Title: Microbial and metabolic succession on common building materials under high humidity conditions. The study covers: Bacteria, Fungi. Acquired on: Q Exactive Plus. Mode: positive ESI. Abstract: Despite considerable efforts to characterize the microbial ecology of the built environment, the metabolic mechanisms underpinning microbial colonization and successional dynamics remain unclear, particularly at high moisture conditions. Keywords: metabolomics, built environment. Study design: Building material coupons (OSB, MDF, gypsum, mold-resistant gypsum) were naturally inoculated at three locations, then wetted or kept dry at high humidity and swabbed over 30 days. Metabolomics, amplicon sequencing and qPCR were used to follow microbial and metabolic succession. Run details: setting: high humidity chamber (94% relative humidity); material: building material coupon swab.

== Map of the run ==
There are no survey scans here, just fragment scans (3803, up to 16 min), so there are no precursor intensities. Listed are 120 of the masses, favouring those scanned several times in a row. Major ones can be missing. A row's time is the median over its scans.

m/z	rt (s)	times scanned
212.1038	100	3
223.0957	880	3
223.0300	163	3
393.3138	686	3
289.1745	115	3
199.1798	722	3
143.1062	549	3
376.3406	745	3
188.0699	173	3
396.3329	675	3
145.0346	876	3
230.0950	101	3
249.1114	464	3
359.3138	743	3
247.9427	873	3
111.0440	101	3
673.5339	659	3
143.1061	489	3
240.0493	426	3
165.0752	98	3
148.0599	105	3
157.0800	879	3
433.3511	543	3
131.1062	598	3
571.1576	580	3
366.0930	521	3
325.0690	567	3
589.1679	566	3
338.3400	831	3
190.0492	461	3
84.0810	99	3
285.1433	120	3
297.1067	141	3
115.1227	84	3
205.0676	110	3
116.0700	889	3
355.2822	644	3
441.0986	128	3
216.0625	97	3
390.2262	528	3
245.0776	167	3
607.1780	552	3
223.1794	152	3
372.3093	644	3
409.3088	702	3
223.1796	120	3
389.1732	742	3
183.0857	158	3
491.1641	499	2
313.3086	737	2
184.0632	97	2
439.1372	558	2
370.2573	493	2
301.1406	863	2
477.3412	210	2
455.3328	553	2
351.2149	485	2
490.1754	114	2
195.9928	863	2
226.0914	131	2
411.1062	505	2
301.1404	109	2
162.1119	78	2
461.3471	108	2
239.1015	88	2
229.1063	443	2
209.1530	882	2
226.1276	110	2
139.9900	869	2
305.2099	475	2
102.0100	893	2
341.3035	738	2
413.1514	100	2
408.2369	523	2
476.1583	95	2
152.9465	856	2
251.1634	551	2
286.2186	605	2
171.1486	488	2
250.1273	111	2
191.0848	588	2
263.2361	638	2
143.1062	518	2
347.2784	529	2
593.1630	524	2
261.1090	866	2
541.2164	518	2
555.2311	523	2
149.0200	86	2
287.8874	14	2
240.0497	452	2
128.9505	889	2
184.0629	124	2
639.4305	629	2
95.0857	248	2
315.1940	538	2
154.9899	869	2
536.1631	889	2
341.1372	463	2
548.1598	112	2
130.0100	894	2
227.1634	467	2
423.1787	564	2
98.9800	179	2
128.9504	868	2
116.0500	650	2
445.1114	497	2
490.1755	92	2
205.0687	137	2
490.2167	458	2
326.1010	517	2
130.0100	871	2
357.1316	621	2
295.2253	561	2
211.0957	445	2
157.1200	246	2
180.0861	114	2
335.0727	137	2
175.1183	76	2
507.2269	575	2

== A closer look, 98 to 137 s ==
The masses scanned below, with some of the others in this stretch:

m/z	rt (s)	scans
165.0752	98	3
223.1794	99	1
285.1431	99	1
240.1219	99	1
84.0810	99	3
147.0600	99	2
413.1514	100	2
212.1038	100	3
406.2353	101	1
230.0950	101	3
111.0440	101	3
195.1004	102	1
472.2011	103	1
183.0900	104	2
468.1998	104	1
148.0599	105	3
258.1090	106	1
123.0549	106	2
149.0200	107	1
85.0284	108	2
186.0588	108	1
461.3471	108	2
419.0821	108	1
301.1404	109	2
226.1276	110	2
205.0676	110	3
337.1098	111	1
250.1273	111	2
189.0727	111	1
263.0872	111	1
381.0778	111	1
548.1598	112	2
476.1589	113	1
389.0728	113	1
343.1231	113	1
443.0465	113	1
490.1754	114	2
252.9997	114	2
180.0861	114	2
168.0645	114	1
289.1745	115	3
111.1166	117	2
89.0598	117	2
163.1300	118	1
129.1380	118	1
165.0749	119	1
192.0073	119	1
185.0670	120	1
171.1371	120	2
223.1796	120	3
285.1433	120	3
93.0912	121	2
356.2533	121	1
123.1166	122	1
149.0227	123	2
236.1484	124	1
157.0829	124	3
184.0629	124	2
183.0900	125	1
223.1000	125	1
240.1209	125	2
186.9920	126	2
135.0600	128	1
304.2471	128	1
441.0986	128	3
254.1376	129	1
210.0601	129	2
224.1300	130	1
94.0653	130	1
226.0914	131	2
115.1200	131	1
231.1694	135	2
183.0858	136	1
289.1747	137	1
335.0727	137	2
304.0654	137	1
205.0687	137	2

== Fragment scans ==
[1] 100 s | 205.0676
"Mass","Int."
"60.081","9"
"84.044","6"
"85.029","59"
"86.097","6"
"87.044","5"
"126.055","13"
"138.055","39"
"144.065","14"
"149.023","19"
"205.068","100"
Likely Mannitol, OCC(O)C(O)C(O)C(O)CO or a close isomer (C6H14O6, [M+Na]+).

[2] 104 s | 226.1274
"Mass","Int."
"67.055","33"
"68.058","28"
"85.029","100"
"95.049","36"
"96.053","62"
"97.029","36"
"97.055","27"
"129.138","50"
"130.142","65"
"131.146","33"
[M+NH4]+ of C8H16O6; a weak lead is Eleutheroside C, CCOC1OC(CO)C(O)C(O)C1O or something close to it.
Structure candidates for C8H16O6 [M+NH4]+, most likely first:
- Eleutheroside C, CCOC1OC(CO)C(O)C(O)C1O (0.23)
- something else (0.77)
Peak assignments:
- 67.055 C5H7+
- 85.029 C4H5O2+
- 95.049 C6H7O+
- 97.029 C5H5O2+

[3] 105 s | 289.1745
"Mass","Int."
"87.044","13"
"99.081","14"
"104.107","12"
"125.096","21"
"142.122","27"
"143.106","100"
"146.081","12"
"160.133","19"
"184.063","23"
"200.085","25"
Ion C13H25N2O5+, likely [M+H]+ of C13H24N2O5; structure open. Class: Carboxylic acids and derivatives.
Peak assignments:
- 87.044 C4H7O2+
- 99.081 C6H11O+
- 104.107 C5H14NO+
- 125.096 C8H13O+
- 142.122 C8H16NO+
- 143.106 C8H15O2+
- 146.081 C6H12NO3+
- 160.133 C8H18NO2+

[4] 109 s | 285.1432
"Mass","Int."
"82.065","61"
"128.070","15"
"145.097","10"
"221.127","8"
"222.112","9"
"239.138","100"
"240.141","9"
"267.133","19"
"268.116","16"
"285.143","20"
Ion C13H21N2O5+, likely [M+H]+ of C13H20N2O5; structure open. Class: Carboxylic acids and derivatives.
Peak assignments:
- 82.065 C5H8N+
- 128.070 C6H10NO2+
- 145.097 C6H13N2O2+
- 221.127 C12H17N2O2+
- 222.112 C12H16NO3+
- 239.138 C12H19N2O3+
- 267.133 C13H19N2O4+
- 268.116 C13H18NO5+
- 285.143 C13H21N2O5+ (precursor)

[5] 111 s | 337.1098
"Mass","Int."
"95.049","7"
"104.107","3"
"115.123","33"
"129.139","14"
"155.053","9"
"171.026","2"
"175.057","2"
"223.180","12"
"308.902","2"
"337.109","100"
Ion formula C11H22NaO10+; adduct and structure open. This ion alone may not settle the call.

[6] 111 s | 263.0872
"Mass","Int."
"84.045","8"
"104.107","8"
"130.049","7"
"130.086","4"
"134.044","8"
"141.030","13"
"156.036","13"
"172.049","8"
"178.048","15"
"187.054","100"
Tentative composition C9H15N2O7+. This scan alone may not settle the call. Some main peaks are unassigned, so the spectrum may be mixed.

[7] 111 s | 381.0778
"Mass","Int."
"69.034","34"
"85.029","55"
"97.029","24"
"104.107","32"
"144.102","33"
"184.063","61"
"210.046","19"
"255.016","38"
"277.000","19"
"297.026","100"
By mass alone: 104.107 C5H14NO+, 97.029 C5H5O2+, 85.029 C4H5O2+, 69.034 C4H5O+. Commonly read as 104.107 (choline), though other structures fit. Ranked ion formulas (unconfirmed): C13H21N2O7S2+ 0.10. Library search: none.

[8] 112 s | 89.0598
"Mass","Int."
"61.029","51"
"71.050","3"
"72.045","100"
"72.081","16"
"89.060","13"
Tentative composition C4H9O2+. This scan alone may not settle the call. Some main peaks are unassigned, so the spectrum may be mixed.

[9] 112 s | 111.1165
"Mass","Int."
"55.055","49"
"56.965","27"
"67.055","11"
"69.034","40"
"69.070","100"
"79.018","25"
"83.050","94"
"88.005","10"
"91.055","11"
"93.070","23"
Tentative composition C8H15+.

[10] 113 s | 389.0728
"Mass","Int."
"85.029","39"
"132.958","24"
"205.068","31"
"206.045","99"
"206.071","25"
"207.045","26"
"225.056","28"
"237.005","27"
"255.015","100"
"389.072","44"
By mass alone: 85.029 C4H5O2+. No confident formula. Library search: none.

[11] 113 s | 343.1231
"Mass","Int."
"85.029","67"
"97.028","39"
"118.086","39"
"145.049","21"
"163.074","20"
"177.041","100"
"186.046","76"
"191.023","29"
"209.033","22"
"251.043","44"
Tentative composition C12H23O11+. This scan alone may not settle the call.

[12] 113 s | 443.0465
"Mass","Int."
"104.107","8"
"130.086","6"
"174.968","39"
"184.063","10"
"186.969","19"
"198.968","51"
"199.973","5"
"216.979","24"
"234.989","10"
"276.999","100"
By mass alone: 104.107 C5H14NO+. Ranked ion formulas (unconfirmed): C19H15N4O5S2+ 0.09. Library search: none.

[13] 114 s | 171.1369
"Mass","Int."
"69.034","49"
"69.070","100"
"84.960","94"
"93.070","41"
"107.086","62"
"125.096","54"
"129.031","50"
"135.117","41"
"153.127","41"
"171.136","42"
Ion C10H19O2+, likely [M+H]+ of C10H18O2; structure open.
Structure candidates for C10H18O2 [M+H]+, most likely first:
- Citronellic acid, CC(C)=CCCC(C)CC(=O)O (0.09)
- 1,5-dimethyl-4-hexenyl acetate, CC(=O)OC(C)CCC=C(C)C (0.04)
- 2-Octenyl acetate, CCCCCC=CCOC(C)=O (0.04)
- Allyl heptanoate, C=CCOC(=O)CCCCCC (0.03)
- something else (0.80)
Peak assignments:
- 69.034 C4H5O+
- 69.070 C5H9+
- 93.070 C7H9+
- 107.086 C8H11+
- 125.096 C8H13O+
- 135.117 C10H15+
- 153.127 C10H17O+
- 171.136 C10H19O2+ (precursor)

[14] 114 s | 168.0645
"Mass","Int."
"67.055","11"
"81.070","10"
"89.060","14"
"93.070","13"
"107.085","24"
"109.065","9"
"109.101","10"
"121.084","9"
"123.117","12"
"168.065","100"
Ion C8H10NO3+, likely [M+H]+ of C8H9NO3; structure open.

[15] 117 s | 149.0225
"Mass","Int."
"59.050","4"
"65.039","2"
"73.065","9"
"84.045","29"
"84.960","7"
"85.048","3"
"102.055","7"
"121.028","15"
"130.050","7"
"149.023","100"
Tentative composition C8H5O3+. Possibly formed in the source.

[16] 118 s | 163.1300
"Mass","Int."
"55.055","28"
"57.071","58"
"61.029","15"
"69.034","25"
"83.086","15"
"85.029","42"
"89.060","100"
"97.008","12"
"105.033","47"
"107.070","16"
By mass alone: 89.060 C4H9O2+. Commonly read as 89.060 (polyethylene glycol unit), though other structures fit. No confident formula. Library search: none.

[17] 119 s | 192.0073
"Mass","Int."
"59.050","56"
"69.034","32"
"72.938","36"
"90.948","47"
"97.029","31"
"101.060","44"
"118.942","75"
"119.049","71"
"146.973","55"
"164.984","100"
Likely iron adduct ion: FeC5H12O4+.

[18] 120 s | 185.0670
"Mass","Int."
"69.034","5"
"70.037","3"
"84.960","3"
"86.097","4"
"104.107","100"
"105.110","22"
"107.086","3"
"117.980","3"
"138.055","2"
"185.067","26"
Likely choline sulfate, C[N+](C)(C)CCOS(=O)(=O)[O-] (C5H13NO4S, [M+H]+). Class: Organic sulfuric acids and derivatives. What was isolated is the M+1 isotope of that ion.

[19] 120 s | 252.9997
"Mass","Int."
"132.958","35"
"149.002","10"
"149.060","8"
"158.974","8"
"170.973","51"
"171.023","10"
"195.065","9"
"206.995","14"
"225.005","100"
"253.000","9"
Neutral losses: CO to 225.005, CH2O2 to 206.995. No confident formula. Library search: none.

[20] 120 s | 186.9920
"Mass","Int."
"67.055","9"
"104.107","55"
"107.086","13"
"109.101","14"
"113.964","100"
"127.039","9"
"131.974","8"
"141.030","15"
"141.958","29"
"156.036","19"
Likely iron adduct ion: FeC5H9NO3+.

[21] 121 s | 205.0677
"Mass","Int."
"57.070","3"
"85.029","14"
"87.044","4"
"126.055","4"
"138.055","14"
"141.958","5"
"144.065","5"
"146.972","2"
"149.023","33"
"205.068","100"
Tentative composition C6H14NaO6+.

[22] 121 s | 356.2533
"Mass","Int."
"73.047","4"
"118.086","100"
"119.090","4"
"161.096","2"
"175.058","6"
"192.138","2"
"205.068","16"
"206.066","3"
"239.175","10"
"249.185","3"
Tentative composition C18H34N3O4+.
Structure candidates for C18H33N3O4 [M+H]+, most likely first:
- CC(C)C(N)C(=O)NCC1CCC(C(=O)NC(C(=O)O)C(C)C)CC1 (0.41)
- CC(C)C(NC(=O)CCCCCNC(=O)NC1CCCCC1)C(=O)O (0.04)
- something else (0.55)
Peak assignments:
- 118.086 C5H12NO2+
- 239.175 C13H23N2O2+

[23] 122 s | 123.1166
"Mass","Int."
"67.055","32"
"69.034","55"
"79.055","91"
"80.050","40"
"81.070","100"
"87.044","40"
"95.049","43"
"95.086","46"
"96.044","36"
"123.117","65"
Tentative composition C9H15+.
Peak assignments:
- 67.055 C5H7+
- 79.055 C6H7+
- 81.070 C6H9+
- 95.086 C7H11+
- 123.117 C9H15+ (precursor)

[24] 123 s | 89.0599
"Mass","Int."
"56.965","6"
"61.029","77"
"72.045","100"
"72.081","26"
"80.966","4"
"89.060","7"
Ion formula C4H9O2+; adduct and structure open. This scan alone may not settle the call. Some main peaks are unassigned, so the spectrum may be mixed.

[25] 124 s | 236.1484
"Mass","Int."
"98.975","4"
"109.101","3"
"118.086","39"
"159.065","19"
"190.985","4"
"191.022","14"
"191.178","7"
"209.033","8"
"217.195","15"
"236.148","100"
Ion C10H22NO5+, likely [M]+ of C10H22NO5; structure open. This scan alone may not settle the call.
Structure candidates for C10H22NO5 [M]+, most likely first:
- C[N+](C)(C)CC(=O)OCC(CO)(CO)CO (in silico) (0.16)
- something else (0.84)
Peak assignments:
- 109.101 C8H13+
- 118.086 C5H12NO2+
- 159.065 C7H11O4+
- 236.148 C10H22NO5+ (precursor)

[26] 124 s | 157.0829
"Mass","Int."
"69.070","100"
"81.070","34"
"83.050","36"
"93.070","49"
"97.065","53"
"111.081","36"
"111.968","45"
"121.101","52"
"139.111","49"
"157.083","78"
Ion C6H14NaO3+, likely [M+Na]+ of C6H14O3; structure open.

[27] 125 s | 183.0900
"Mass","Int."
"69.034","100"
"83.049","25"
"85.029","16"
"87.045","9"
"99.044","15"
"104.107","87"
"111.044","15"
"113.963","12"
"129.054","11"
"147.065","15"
By mass alone: 104.107 C5H14NO+. Commonly read as 104.107 (choline), though other structures fit. No confident formula. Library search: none.

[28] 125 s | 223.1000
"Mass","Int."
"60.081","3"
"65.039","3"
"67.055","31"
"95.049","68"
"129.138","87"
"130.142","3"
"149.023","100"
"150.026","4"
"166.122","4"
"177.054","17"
By mass alone: 67.055 C5H7+. No confident formula. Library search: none.

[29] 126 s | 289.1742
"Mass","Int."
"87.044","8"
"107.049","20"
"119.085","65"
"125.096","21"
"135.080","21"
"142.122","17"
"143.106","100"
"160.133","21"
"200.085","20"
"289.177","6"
Tentative composition C13H25N2O5+.
Peak assignments:
- 87.044 C4H7O2+
- 107.049 C7H7O+
- 119.085 C9H11+
- 125.096 C8H13O+
- 135.080 C9H11O+
- 142.122 C8H16NO+
- 143.106 C8H15O2+
- 160.133 C8H18NO2+
- 289.177 C13H25N2O5+ (precursor)

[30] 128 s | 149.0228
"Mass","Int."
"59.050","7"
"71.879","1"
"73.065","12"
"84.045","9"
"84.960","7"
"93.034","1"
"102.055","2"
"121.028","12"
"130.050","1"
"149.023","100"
Tentative composition C8H5O3+.

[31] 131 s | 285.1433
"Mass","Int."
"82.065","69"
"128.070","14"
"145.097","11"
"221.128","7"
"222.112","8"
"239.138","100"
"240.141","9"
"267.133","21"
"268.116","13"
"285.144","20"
Ion C13H21N2O5+, likely [M+H]+ of C13H20N2O5; structure open.
Peak assignments:
- 82.065 C5H8N+
- 128.070 C6H10NO2+
- 145.097 C6H13N2O2+
- 221.128 C12H17N2O2+
- 222.112 C12H16NO3+
- 239.138 C12H19N2O3+
- 267.133 C13H19N2O4+
- 285.144 C13H21N2O5+ (precursor)

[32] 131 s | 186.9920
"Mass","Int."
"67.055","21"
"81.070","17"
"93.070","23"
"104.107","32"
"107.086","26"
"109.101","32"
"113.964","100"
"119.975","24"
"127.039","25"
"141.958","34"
Likely inorganic or metal-containing ion.

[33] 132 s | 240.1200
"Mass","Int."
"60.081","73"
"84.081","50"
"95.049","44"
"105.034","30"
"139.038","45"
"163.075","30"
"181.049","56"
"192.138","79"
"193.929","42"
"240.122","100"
By mass alone: 84.081 C5H10N+, 60.081 C3H10N+. Commonly read as 84.081 (lysine or pipecolate immonium), though other structures fit. No confident formula. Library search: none.

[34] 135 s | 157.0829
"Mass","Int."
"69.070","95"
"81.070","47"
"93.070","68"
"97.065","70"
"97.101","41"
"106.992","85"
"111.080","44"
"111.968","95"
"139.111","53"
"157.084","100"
Tentative composition C6H14NaO3+. This scan alone may not settle the call. Some main peaks are unassigned, so the spectrum may be mixed.

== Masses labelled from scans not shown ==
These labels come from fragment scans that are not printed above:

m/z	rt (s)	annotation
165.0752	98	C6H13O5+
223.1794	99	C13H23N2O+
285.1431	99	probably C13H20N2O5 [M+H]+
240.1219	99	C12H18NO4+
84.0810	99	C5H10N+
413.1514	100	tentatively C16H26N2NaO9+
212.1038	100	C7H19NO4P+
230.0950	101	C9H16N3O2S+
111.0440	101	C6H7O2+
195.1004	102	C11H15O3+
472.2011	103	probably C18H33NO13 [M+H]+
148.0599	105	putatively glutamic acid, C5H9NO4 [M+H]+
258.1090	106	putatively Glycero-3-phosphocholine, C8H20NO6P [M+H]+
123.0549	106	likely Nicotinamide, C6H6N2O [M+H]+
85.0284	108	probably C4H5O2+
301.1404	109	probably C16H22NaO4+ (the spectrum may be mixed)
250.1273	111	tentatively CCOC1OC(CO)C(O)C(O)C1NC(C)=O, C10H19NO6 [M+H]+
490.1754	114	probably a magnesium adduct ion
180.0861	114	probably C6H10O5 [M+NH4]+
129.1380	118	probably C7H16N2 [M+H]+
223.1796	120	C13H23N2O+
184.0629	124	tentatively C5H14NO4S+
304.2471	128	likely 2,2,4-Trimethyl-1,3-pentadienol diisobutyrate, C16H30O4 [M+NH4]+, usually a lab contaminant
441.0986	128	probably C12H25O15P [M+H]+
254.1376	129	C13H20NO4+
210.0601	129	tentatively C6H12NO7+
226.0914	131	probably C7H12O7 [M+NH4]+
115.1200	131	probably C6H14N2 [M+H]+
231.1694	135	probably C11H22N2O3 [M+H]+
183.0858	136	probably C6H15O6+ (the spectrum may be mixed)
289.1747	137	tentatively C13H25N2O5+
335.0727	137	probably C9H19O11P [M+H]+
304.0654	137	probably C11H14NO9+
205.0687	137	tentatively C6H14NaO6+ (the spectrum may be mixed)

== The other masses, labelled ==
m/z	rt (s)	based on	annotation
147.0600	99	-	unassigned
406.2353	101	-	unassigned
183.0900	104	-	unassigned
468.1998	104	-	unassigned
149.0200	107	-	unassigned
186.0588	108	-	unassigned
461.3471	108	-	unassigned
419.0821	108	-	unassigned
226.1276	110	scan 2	tentatively Eleutheroside C or an isomer, C8H16O6 [M+NH4]+
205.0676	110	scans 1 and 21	likely Mannitol or an isomer, C6H14O6 [M+Na]+
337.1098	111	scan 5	probably C11H22NaO10+
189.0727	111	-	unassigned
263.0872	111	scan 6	tentatively C9H15N2O7+ (the spectrum may be mixed)
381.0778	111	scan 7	unassigned
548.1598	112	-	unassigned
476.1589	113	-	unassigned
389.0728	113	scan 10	unassigned
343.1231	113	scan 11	tentatively C12H23O11+
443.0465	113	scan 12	unassigned
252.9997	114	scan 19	unassigned
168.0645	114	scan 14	probably C8H9NO3 [M+H]+
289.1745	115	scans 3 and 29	probably C13H24N2O5 [M+H]+
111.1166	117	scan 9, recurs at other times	tentatively C8H15+ (perhaps background, or a peak's tail)
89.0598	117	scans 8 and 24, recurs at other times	tentatively C4H9O2+ (the spectrum may be mixed) (perhaps background, or a peak's tail)
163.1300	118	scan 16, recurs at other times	unassigned (perhaps background, or a peak's tail)
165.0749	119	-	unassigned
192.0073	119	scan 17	probably an iron adduct ion
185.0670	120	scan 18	perhaps an isotope peak of C5H14NO4S+
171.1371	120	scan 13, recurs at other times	probably C10H18O2 [M+H]+ (perhaps background, or a peak's tail)
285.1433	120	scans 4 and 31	probably C13H20N2O5 [M+H]+
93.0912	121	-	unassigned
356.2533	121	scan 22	tentatively C18H34N3O4+
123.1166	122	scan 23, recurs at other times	tentatively C9H15+ (perhaps background, or a peak's tail)
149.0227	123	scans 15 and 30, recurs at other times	tentatively C8H5O3+ (perhaps background, or a peak's tail)
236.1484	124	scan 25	probably C10H22NO5 [M]+
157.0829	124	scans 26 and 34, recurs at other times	probably C6H14O3 [M+Na]+ (perhaps background, or a peak's tail)
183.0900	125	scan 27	unassigned
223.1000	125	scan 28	unassigned
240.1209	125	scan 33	unassigned
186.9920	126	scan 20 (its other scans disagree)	probably an iron adduct ion
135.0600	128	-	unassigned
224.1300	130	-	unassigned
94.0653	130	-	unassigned